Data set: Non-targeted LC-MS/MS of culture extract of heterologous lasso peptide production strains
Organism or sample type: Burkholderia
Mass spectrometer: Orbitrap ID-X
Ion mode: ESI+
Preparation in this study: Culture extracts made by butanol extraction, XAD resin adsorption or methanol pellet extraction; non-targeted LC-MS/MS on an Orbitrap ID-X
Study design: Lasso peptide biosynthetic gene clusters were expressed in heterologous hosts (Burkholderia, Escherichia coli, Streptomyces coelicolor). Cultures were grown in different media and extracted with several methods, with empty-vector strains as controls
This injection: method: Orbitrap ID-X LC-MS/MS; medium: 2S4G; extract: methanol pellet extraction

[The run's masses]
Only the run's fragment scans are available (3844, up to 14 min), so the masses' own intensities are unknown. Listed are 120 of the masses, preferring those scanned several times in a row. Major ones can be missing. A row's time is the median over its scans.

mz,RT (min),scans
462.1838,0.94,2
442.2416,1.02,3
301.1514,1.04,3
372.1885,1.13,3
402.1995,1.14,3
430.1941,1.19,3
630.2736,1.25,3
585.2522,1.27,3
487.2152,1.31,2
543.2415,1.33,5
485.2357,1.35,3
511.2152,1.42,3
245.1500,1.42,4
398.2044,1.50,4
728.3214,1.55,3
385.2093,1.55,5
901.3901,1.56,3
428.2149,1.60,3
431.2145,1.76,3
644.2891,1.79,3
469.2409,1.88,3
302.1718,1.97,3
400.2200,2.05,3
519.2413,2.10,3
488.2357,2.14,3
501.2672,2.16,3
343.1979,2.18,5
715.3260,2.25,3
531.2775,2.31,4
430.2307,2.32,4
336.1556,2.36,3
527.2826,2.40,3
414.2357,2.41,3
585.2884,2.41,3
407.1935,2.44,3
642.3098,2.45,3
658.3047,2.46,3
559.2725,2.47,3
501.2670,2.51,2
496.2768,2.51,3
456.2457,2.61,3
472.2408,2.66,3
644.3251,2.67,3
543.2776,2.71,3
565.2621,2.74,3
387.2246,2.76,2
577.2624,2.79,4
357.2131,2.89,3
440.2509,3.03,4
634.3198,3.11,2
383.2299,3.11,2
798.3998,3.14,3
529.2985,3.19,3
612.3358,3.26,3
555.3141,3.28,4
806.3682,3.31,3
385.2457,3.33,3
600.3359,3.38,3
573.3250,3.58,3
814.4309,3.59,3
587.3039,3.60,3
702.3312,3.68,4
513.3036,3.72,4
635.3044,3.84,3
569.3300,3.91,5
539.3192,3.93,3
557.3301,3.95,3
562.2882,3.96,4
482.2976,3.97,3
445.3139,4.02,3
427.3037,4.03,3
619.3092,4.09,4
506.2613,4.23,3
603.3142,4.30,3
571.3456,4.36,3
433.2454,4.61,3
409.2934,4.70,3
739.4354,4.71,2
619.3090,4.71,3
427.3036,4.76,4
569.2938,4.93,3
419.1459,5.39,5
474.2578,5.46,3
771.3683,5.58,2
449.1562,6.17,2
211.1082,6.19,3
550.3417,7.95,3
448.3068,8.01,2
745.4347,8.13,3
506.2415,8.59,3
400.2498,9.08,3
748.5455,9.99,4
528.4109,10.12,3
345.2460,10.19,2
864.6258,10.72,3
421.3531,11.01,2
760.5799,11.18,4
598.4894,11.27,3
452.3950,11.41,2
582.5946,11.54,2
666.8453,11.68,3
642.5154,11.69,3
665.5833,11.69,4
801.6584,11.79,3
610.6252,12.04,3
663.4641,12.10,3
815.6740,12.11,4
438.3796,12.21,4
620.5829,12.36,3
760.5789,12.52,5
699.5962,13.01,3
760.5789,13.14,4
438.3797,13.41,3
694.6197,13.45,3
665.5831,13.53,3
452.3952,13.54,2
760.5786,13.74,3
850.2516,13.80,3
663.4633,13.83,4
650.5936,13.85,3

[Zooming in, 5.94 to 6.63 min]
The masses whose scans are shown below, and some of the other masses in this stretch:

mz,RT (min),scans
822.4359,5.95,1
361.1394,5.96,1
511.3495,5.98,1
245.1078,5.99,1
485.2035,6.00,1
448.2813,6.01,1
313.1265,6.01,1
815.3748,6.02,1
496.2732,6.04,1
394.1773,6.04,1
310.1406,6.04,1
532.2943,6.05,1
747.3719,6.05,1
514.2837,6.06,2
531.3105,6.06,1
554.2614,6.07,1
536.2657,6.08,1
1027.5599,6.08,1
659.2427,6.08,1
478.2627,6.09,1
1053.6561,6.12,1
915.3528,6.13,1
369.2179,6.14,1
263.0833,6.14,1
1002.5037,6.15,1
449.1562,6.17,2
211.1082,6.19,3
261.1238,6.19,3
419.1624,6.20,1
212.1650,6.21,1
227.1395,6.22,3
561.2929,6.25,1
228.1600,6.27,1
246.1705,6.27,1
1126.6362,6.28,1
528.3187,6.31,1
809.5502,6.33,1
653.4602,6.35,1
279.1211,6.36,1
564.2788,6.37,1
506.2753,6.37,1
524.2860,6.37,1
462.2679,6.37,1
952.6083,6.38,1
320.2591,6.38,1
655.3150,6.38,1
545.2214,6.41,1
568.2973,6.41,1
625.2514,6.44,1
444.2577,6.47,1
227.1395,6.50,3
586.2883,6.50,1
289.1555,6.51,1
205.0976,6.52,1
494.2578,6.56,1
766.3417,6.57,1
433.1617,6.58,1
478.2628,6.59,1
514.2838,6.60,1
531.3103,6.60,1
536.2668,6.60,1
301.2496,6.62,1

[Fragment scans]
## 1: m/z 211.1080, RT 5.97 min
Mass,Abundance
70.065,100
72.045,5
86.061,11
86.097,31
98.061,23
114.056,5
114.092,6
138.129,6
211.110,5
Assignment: Ion C10H15N2O3+, likely [M+H]+ of C10H14N2O3; structure open. Class: Carboxylic acids and derivatives.
Possible structures for C10H14N2O3 [M+H]+ (probability): Cyclic-Pro-hyp, O=C1C2CC(O)CN2C(=O)C2CCCN12 (0.35) | none of these (0.65)
Assigned peaks: 70.065 C4H8N+ | 72.045 C3H6NO+ | 86.061 C4H8NO+ | 86.097 C5H12N+ | 98.061 C5H8NO+ | 114.056 C5H8NO2+ (loss of C5H7NO) | 114.092 C6H12NO+ (loss of C4H3NO2) | 211.110 C10H15N2O3+ precursor

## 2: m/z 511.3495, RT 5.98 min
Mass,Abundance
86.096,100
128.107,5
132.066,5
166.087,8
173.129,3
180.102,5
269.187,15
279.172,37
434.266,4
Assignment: Ion formula probably C26H47N4O6+.
Assigned peaks: 86.096 C5H12N+ | 128.107 C7H14NO+ | 132.066 C5H10NO3+ | 166.087 C9H12NO2+ | 180.102 C10H14NO2+

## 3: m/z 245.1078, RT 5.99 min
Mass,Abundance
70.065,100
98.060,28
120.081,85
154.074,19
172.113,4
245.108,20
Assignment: Small ions: 120.081 C8H10N+, 70.065 C4H8N+. Possible markers: 120.081 (phenylalanine immonium), 70.065 (proline immonium). Candidate ion formulas, none certain: C17H13N2+ 0.71; C9H17N4O2S+ 0.08. If right, neutral C17H12N2, [M+H]+. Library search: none.

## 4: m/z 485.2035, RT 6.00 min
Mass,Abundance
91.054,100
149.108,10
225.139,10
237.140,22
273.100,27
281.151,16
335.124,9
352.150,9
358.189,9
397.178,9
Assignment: Ion C24H29N4O7+, likely [M+H]+ of C24H28N4O7; structure open.
Assigned peaks: 91.054 C7H7+ | 149.108 C9H13N2+ | 225.139 C15H17N2+ | 237.140 C16H17N2+ | 273.100 C15H15NO4+• | 335.124 C16H19N2O6+ | 352.150 C16H22N3O6+

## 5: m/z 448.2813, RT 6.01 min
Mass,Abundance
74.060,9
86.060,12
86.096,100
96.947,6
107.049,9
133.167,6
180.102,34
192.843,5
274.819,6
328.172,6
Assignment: Ion C24H38N3O5+, likely [M+H]+ of C24H37N3O5; structure open. Class: Carboxylic acids and derivatives.
Assigned peaks: 74.060 C3H8NO+ | 86.060 C4H8NO+ | 86.096 C5H12N+ | 107.049 C7H7O+ | 180.102 C10H14NO2+

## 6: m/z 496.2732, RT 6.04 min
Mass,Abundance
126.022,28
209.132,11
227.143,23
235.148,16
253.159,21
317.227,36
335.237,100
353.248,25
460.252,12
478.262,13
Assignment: Ion formula C26H42NO6S+; adduct and structure open. Class: Steroids and steroid derivatives.
Assigned peaks: 126.022 C2H8NO3S+ | 209.132 C16H17+ | 227.143 C16H19O+ | 235.148 C18H19+ | 253.159 C18H21O+ | 317.227 C24H29+ | 335.237 C24H31O+ | 353.248 C24H33O2+ | 460.252 C26H38NO4S+ (loss of 2 H2O) | 478.262 C26H40NO5S+ (loss of H2O)

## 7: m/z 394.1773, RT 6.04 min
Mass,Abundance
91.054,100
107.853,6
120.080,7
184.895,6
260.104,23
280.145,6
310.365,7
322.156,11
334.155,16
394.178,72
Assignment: Neutral losses: C2H4O2 to 334.155. Small ions: 91.054 C7H7+. Possible markers: 91.054 (benzyl or tropylium). Candidate ion formulas, none certain: C22H24N3O4+ 0.43. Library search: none.

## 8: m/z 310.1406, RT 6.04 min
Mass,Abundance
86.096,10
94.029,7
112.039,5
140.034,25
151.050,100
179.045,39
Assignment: Ion C14H20N3O5+, likely [M+H]+ of C14H19N3O5; structure open. Class: Carboxylic acids and derivatives.
Possible structures for C14H19N3O5 [M+H]+ (probability): CC(C)CC(NC(=O)CNC(=O)c1ncccc1O)C(=O)O (in silico) (0.17) | CC(C)CC(NC(=O)CNC(=O)c1cccc(=O)[nH]1)C(=O)O (in silico) (0.03) | none of these (0.80)
Assigned peaks: 86.096 C5H12N+ | 94.029 C5H4NO+ | 112.039 C5H6NO2+ | 140.034 C6H6NO3+ | 151.050 C7H7N2O2+ | 179.045 C8H7N2O3+

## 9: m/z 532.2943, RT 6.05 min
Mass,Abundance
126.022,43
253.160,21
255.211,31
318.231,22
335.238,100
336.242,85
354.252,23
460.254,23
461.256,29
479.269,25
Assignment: Ion C26H46NO8S+, likely [M+H]+ of C26H45NO8S; structure open. Class: Steroids and steroid derivatives.
Possible structures for C26H45NO8S [M+H]+ (probability): CC(CCC(=O)NCCS(=O)(=O)O)C1CCC2(O)C3C(O)CC4CC(O)CC(O)C4(C)C3CCC12C (0.04) | CC(CCC(=O)NCCS(=O)(=O)O)C1CCC2C3C(O)C(O)C4CC(O)CCC4(C)C3CC(O)C12C (in silico) (0.03) | CC(CCC(=O)NCCS(=O)(=O)O)C1CCC2C3C(O)CC4CC(O)CC(O)C4(C)C3CC(O)C12C (in silico) (0.03) | none of these (0.90)
Assigned peaks: 126.022 C2H8NO3S+ | 255.211 C19H27+ | 335.238 C24H31O+ | 460.254 C26H38NO4S+ | 461.256 C23H41O7S+ (loss of C3H5NO) | 479.269 C23H43O8S+ (loss of C3H3N)

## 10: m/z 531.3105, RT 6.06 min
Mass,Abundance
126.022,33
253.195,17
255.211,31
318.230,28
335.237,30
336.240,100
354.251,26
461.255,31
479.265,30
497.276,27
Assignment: Ion C26H47N2O7S+, likely [M+NH4]+ of C26H43NO7S; structure open. Class: Steroids and steroid derivatives.
Assigned peaks: 126.022 C2H8NO3S+ | 253.195 C19H25+ | 255.211 C19H27+ | 318.230 C19H30N2O2+• | 336.240 C19H32N2O3+• | 354.251 C19H34N2O4+• | 461.255 C23H41O7S+ (loss of C3H6N2)

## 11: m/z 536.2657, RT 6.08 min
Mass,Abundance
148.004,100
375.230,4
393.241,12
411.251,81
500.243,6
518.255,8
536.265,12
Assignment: Appears at about the same time as scan 10, and the two masses fit one molecule, C26H43NO7S, as [M+NH4]+ there and [M+Na]+ here. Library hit: N(CCS(=O)(=O)O)C(=O)CCC(C)C1CCC2C3C(O)CC4CC(=O)CCC4(C)C3CC(O)C12C; C26H43NO7S; [M+Na]+. Isomers are not excluded.
Assigned peaks: 411.251 C24H36NaO4+ | 536.265 C26H43NNaO7S+ precursor

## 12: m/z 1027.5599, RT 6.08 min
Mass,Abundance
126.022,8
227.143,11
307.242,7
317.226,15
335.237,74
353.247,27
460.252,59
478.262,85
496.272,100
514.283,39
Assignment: Comes out with scan 11, and together they fit one molecule, C26H43NO7S, as [M+Na]+ there and [2M+H]+ here. So this ion is probably C52H87N2O14S2+.
Assigned peaks: 126.022 C2H8NO3S+ | 227.143 C16H19O+ | 460.252 C26H38NO4S+ | 478.262 C26H40NO5S+ | 496.272 C26H42NO6S+

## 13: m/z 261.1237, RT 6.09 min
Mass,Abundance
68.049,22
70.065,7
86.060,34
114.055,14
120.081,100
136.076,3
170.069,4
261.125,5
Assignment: Ion C14H17N2O3+, likely [M+H]+ of C14H16N2O3; structure open. Class: Carboxylic acids and derivatives.
Assigned peaks: 68.049 C4H6N+ | 70.065 C4H8N+ | 86.060 C4H8NO+ | 114.055 C5H8NO2+ | 120.081 C8H10N+ | 261.125 C14H17N2O3+ precursor

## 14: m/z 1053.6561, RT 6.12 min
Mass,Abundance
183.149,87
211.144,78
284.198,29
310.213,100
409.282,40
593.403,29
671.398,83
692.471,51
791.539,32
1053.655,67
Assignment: Formula: undetermined. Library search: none.

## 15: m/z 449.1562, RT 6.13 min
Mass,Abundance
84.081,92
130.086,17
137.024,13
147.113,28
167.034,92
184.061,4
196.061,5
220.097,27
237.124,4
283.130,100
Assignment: Ion C21H25N2O9+, likely [M+H]+ of C21H24N2O9; structure open.
Assigned peaks: 84.081 C5H10N+ | 130.086 C6H12NO2+ | 137.024 C7H5O3+ | 147.113 C6H15N2O2+ | 167.034 C8H7O4+ | 196.061 C9H10NO4+ | 220.097 C12H14NO3+ | 283.130 C13H19N2O5+

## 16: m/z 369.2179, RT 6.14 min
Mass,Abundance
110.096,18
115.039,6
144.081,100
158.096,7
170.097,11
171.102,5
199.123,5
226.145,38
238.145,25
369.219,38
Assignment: Neutral formula C22H28N2O3 ([M+H]+); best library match Hirsutine, SMILES CCC1CN2CCc3c([nH]c4ccccc34)C2CC1C(=COC)C(=O)OC.
Assigned peaks: 110.096 C7H12N+ | 115.039 C5H7O3+ (*C(=COC)C(=O)OC) | 144.081 C10H10N+ | 158.096 C11H12N+ | 170.097 C12H12N+ | 199.123 C13H15N2+ | 226.145 C12H20NO3+ | 238.145 C13H20NO3+ | 369.219 C22H29N2O3+ precursor

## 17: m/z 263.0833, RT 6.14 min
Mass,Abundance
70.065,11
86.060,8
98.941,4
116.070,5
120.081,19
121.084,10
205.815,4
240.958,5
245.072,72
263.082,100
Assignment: Neutral losses: H2O to 245.072. Candidate ion formulas, none certain: C13H12FN2O3+ 0.58. If right, neutral C13H11FN2O3, [M+H]+. Assuming C13H12FN2O3+: fragments: 245.072 C13H10FN2O2+, 120.081 C8H10N+, 86.060 C4H8NO+, 70.065 C4H8N+. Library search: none.

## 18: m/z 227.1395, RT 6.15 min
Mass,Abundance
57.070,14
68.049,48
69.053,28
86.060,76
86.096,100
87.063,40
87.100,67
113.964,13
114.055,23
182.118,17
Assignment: Ion C11H19N2O3+, likely [M+H]+ of C11H18N2O3; structure open. Class: Carboxylic acids and derivatives.
Possible structures for C11H18N2O3 [M+H]+ (probability): CC(C)CC1NC(=O)C2C(O)CCN2C1=O (0.09) | CC(C)CC1N=C(O)C2CCC(O)N2C1=O (0.07) | cyclo(2-Hydroxy-Pro-Leu), CC(C)CC1NC(=O)C2(O)CCCN2C1=O (0.04) | cyclo(L-Leu-L-4-Hyp), CC(C)CC1NC(=O)C2CC(O)CN2C1=O (0.03) | none of these (0.77)
Assigned peaks: 57.070 C4H9+ | 68.049 C4H6N+ | 86.060 C4H8NO+ | 86.096 C5H12N+ | 114.055 C5H8NO2+ | 182.118 C10H16NO2+ (loss of CH3NO)

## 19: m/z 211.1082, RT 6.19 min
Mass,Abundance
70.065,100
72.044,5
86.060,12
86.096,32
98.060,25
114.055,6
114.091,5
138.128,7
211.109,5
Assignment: Ion C10H15N2O3+, likely [M+H]+ of C10H14N2O3; structure open. Class: Carboxylic acids and derivatives.
Possible structures for C10H14N2O3 [M+H]+ (probability): Cyclic-Pro-hyp, O=C1C2CC(O)CN2C(=O)C2CCCN12 (0.35) | none of these (0.65)
Assigned peaks: 70.065 C4H8N+ | 72.044 C3H6NO+ | 86.060 C4H8NO+ | 86.096 C5H12N+ | 98.060 C5H8NO+ | 114.055 C5H8NO2+ (loss of C5H7NO) | 114.091 C6H12NO+ (loss of C4H3NO2) | 211.109 C10H15N2O3+ precursor

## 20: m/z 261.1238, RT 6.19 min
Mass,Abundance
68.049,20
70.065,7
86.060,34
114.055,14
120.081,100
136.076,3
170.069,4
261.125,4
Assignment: Formula C14H16N2O3, ion [M+H]+. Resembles cyclo(Phe-4-Hyp) (O=C1NC(Cc2ccccc2)C(=O)N2CC(O)CC12) but not peak for peak; possibly an isomer. Class: Organic acids and derivatives / Carboxylic acids and derivatives.
Assigned peaks: 68.049 C4H6N+ | 70.065 C4H8N+ | 86.060 C4H8NO+ | 114.055 C5H8NO2+ | 120.081 C8H10N+ | 261.125 C14H17N2O3+ precursor

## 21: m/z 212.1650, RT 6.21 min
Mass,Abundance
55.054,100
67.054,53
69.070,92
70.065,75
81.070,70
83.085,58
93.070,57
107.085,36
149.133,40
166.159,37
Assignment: Ion formula C12H22NO2+; adduct and structure open.
Possible structures (probability): 12-amino-12-oxododecanoic acid, NC(=O)CCCCCCCCCCC(=O)O as [M+H-H2O]+ (in silico) (0.06) | azacyclotridecane-2,13-dione, O=C1CCCCCCCCCCC(=O)N1 as [M+H]+ (0.06) | none of these (0.88)
Assigned peaks: 55.054 C4H7+ | 67.054 C5H7+ | 69.070 C5H9+ | 70.065 C4H8N+ | 81.070 C6H9+ | 83.085 C6H11+ | 93.070 C7H9+ | 107.085 C8H11+ | 149.133 C11H17+ (loss of CH5NO2) | 166.159 C11H20N+ (loss of CH2O2)

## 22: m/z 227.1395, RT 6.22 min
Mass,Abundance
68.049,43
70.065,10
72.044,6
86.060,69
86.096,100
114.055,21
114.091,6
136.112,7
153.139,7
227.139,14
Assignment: C11H18N2O3, [M+H]+: cyclo(L-Leu-L-4-Hyp) or an isomer (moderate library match). CC(C)CC1NC(=O)C2CC(O)CN2C1=O.
Assigned peaks: 68.049 C4H6N+ | 70.065 C4H8N+ | 72.044 C3H6NO+ | 86.060 C4H8NO+ | 86.096 C5H12N+ | 114.055 C5H8NO2+ | 114.091 C6H12NO+ | 136.112 C9H14N+ (loss of C2H5NO3) | 153.139 C9H17N2+ (loss of C2H2O3) | 227.139 C11H19N2O3+ precursor

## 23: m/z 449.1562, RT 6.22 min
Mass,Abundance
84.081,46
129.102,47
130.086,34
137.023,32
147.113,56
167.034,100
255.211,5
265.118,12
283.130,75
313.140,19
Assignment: Ion C21H25N2O9+, likely [M+H]+ of C21H24N2O9; structure open. Class: Benzene and substituted derivatives.
Assigned peaks: 84.081 C5H10N+ | 129.102 C6H13N2O+ | 130.086 C6H12NO2+ | 137.023 C7H5O3+ | 147.113 C6H15N2O2+ | 167.034 C8H7O4+ | 265.118 C13H17N2O4+ | 283.130 C13H19N2O5+ | 313.140 C14H21N2O6+

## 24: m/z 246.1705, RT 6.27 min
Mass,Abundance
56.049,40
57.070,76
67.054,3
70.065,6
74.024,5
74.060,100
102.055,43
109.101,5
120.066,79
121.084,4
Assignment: Ion formula C12H24NO4+; adduct and structure open. Class: Carboxylic acids and derivatives.
Assigned peaks: 56.049 C3H6N+ | 57.070 C4H9+ | 70.065 C4H8N+ | 74.024 C2H4NO2+ | 74.060 C3H8NO+ | 102.055 C4H8NO2+ | 109.101 C8H13+ | 120.066 C4H10NO3+

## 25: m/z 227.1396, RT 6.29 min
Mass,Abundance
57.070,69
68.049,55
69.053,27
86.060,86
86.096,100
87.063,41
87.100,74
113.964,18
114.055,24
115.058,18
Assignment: Ion C11H19N2O3+, likely [M+H]+ of C11H18N2O3; structure open. Class: Carboxylic acids and derivatives.
Possible structures for C11H18N2O3 [M+H]+ (probability): CC(C)CC1NC(=O)C2C(O)CCN2C1=O (0.09) | CC(C)CC1N=C(O)C2CCC(O)N2C1=O (0.07) | cyclo(2-Hydroxy-Pro-Leu), CC(C)CC1NC(=O)C2(O)CCCN2C1=O (0.04) | cyclo(L-Leu-L-4-Hyp), CC(C)CC1NC(=O)C2CC(O)CN2C1=O (0.03) | none of these (0.77)
Assigned peaks: 57.070 C4H9+ | 68.049 C4H6N+ | 86.060 C4H8NO+ | 86.096 C5H12N+ | 114.055 C5H8NO2+

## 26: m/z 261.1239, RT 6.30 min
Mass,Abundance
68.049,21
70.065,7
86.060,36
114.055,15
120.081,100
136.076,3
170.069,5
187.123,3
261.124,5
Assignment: Ion C14H17N2O3+, likely [M+H]+ of C14H16N2O3; structure open. Class: Carboxylic acids and derivatives.
Assigned peaks: 68.049 C4H6N+ | 70.065 C4H8N+ | 86.060 C4H8NO+ | 114.055 C5H8NO2+ | 120.081 C8H10N+ | 261.124 C14H17N2O3+ precursor

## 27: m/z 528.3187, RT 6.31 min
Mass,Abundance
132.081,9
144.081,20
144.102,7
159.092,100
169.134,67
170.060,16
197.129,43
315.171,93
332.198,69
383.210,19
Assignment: Small ions: 169.134 C9H17N2O+, 159.092 C10H11N2+, 144.102 C7H14NO2+, 144.081 C10H10N+, 132.081 C9H10N+. Possible markers: 159.092 (tryptophan immonium). Candidate ion formulas, none certain: C28H42N5O5+ 0.12. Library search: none.

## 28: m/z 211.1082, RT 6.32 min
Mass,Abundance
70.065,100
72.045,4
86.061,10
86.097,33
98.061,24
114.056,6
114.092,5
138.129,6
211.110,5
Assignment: Ion C10H15N2O3+, likely [M+H]+ of C10H14N2O3; structure open.
Possible structures for C10H14N2O3 [M+H]+ (probability): Cyclic-Pro-hyp, O=C1C2CC(O)CN2C(=O)C2CCCN12 (0.35) | none of these (0.65)
Assigned peaks: 70.065 C4H8N+ | 72.045 C3H6NO+ | 86.061 C4H8NO+ | 86.097 C5H12N+ | 98.061 C5H8NO+ | 114.056 C5H8NO2+ (loss of C5H7NO) | 114.092 C6H12NO+ (loss of C4H3NO2) | 211.110 C10H15N2O3+ precursor

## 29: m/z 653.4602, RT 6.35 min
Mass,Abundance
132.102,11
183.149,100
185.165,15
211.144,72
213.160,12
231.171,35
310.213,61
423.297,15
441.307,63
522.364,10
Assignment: Ion C33H61N6O7+, likely [M+H]+ of C33H60N6O7; structure open.
Assigned peaks: 132.102 C6H14NO2+ | 183.149 C10H19N2O+ | 185.165 C10H21N2O+ | 211.144 C11H19N2O2+ | 213.160 C11H21N2O2+ | 231.171 C11H23N2O3+ | 310.213 C16H28N3O3+ | 423.297 C22H39N4O4+ | 441.307 C22H41N4O5+ | 522.364 C27H48N5O5+

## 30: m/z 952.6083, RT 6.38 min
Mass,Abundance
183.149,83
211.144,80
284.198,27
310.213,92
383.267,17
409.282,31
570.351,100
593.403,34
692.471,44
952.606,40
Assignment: Formula: undetermined. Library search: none.

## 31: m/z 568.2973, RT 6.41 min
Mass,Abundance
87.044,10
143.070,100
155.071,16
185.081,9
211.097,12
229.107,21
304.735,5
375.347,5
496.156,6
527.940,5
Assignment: Ion C25H46NO13+, likely [M+NH4]+ of C25H42O13; structure open.
Assigned peaks: 87.044 C4H7O2+ | 143.070 C7H11O3+ | 155.071 C8H11O3+ | 185.081 C9H13O4+ | 211.097 C11H15O4+ | 229.107 C11H17O5+

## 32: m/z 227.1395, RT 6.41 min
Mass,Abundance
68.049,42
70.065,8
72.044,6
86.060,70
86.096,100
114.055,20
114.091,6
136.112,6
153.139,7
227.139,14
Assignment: Level 3: C11H18N2O3 | [M+H]+ | cyclo(L-Leu-L-4-Hyp) or isomer | CC(C)CC1NC(=O)C2CC(O)CN2C1=O.
Assigned peaks: 68.049 C4H6N+ | 70.065 C4H8N+ | 72.044 C3H6NO+ | 86.060 C4H8NO+ | 86.096 C5H12N+ | 114.055 C5H8NO2+ | 114.091 C6H12NO+ | 136.112 C9H14N+ (loss of C2H5NO3) | 153.139 C9H17N2+ (loss of C2H2O3) | 227.139 C11H19N2O3+ precursor

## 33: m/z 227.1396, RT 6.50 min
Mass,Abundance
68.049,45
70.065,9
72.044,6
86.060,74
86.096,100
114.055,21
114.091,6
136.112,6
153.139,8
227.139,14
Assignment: Formula C11H18N2O3, ion [M+H]+. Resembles cyclo(L-Leu-L-4-Hyp) (CC(C)CC1NC(=O)C2CC(O)CN2C1=O) but not peak for peak; possibly an isomer.
Assigned peaks: 68.049 C4H6N+ | 70.065 C4H8N+ | 72.044 C3H6NO+ | 86.060 C4H8NO+ | 86.096 C5H12N+ | 114.055 C5H8NO2+ | 114.091 C6H12NO+ | 136.112 C9H14N+ (loss of C2H5NO3) | 153.139 C9H17N2+ (loss of C2H2O3) | 227.139 C11H19N2O3+ precursor

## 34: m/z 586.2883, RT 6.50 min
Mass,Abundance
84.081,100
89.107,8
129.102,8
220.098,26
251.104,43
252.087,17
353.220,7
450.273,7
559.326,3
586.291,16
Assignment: Ion formula probably C29H40N5O8+.
Assigned peaks: 84.081 C5H10N+ | 89.107 C4H13N2+ | 129.102 C6H13N2O+ | 220.098 C12H14NO3+ | 586.291 C29H40N5O8+ precursor

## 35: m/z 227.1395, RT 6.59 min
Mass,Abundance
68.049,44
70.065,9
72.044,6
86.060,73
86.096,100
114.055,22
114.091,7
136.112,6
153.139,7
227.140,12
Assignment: C11H18N2O3, [M+H]+: cyclo(L-Leu-L-4-Hyp) or an isomer (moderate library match). CC(C)CC1NC(=O)C2CC(O)CN2C1=O.
Assigned peaks: 68.049 C4H6N+ | 70.065 C4H8N+ | 72.044 C3H6NO+ | 86.060 C4H8NO+ | 86.096 C5H12N+ | 114.055 C5H8NO2+ | 114.091 C6H12NO+ | 136.112 C9H14N+ (loss of C2H5NO3) | 153.139 C9H17N2+ (loss of C2H2O3) | 227.140 C11H19N2O3+ precursor

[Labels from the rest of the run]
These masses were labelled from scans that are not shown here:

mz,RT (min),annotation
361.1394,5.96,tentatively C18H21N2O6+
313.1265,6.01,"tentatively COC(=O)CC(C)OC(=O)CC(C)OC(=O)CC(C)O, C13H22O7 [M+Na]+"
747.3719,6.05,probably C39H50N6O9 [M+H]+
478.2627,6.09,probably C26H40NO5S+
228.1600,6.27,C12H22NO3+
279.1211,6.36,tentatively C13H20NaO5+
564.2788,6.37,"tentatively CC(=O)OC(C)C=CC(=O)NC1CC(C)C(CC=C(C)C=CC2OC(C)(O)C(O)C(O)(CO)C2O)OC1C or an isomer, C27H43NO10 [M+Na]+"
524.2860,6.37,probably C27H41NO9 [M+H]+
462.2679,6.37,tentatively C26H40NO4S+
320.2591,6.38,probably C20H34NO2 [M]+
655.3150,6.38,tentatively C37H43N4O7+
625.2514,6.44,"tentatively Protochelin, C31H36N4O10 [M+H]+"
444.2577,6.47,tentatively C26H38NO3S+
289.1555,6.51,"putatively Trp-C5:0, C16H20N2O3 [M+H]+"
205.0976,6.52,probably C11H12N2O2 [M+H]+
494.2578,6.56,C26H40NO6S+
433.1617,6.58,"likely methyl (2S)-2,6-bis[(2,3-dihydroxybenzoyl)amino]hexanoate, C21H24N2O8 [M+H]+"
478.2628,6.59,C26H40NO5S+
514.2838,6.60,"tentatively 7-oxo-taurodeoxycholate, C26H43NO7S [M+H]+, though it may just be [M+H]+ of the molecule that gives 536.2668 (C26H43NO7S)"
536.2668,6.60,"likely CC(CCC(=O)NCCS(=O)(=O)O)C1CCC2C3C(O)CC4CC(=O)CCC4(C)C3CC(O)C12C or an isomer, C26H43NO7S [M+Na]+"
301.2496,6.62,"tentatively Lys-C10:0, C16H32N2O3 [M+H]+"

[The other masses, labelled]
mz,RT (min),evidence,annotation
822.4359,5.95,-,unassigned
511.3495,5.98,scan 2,tentatively C26H47N4O6+
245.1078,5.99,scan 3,unassigned
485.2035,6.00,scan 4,probably C24H28N4O7 [M+H]+
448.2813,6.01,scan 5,probably C24H37N3O5 [M+H]+
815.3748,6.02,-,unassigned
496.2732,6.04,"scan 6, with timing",probably [M+H-2H2O]+ of the molecule that gives 532.2943 (C26H45NO8S)
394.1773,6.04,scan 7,unassigned
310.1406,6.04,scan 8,probably C14H19N3O5 [M+H]+
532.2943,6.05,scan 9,probably C26H45NO8S [M+H]+
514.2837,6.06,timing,probably [M+H]+ of the molecule that gives 536.2657 (C26H43NO7S)
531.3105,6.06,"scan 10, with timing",probably [M+NH4]+ of the molecule that gives 536.2657 (C26H43NO7S)
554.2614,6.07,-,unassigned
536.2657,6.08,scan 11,"putatively CC(CCC(=O)NCCS(=O)(=O)O)C1CCC2C3C(O)CC4CC(=O)CCC4(C)C3CC(O)C12C, C26H43NO7S [M+Na]+"
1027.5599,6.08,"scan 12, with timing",probably [2M+H]+ of the molecule that gives 536.2657 (C26H43NO7S)
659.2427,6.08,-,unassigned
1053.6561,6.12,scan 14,unassigned
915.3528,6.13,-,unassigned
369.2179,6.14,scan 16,"putatively Hirsutine, C22H28N2O3 [M+H]+"
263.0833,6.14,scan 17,unassigned
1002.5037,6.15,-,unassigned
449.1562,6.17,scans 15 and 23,probably C21H24N2O9 [M+H]+
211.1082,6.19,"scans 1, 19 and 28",probably C10H14N2O3 [M+H]+
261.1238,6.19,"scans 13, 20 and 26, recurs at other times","tentatively cyclo(Phe-4-Hyp) or an isomer, C14H16N2O3 [M+H]+ (perhaps background, or a peak's tail)"
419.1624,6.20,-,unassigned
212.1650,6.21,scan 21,C12H22NO2+
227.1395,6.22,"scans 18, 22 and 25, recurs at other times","tentatively cyclo(L-Leu-L-4-Hyp) or an isomer, C11H18N2O3 [M+H]+ (perhaps background, or a peak's tail)"
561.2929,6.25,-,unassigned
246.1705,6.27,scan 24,C12H24NO4+
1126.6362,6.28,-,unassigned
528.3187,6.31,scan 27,unassigned
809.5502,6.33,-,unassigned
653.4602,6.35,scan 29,probably C33H60N6O7 [M+H]+
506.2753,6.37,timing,probably [M+H-H2O]+ of the molecule that gives 524.2860 (C27H41NO9)
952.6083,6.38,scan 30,unassigned
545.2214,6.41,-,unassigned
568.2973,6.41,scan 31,probably C25H42O13 [M+NH4]+
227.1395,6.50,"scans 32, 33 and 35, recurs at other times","tentatively cyclo(L-Leu-L-4-Hyp) or an isomer, C11H18N2O3 [M+H]+ (perhaps background, or a peak's tail)"
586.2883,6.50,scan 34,tentatively C29H40N5O8+
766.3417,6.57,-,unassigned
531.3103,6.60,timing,probably [M+NH4]+ of the molecule that gives 536.2668 (C26H43NO7S)

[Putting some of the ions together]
- At 6.05 min, 2 masses probably come from one molecule, C26H45NO8S: 532.2943 [M+H]+ and 496.2732 [M+H-2H2O]+.
- At 6.08 min, 4 masses probably come from one molecule, putatively CC(CCC(=O)NCCS(=O)(=O)O)C1CCC2C3C(O)CC4CC(=O)CCC4(C)C3CC(O)C12C (C26H43NO7S): 536.2657 [M+Na]+, 514.2837 [M+H]+, 531.3105 [M+NH4]+ and 1027.5599 [2M+H]+.
- At 6.37 min, 2 masses probably come from one molecule, C27H41NO9: 524.2860 [M+H]+ and 506.2753 [M+H-H2O]+.
- At 6.60 min, 2 masses probably come from one molecule, likely CC(CCC(=O)NCCS(=O)(=O)O)C1CCC2C3C(O)CC4CC(=O)CCC4(C)C3CC(O)C12C or an isomer (C26H43NO7S): 536.2668 [M+Na]+ and 531.3103 [M+NH4]+.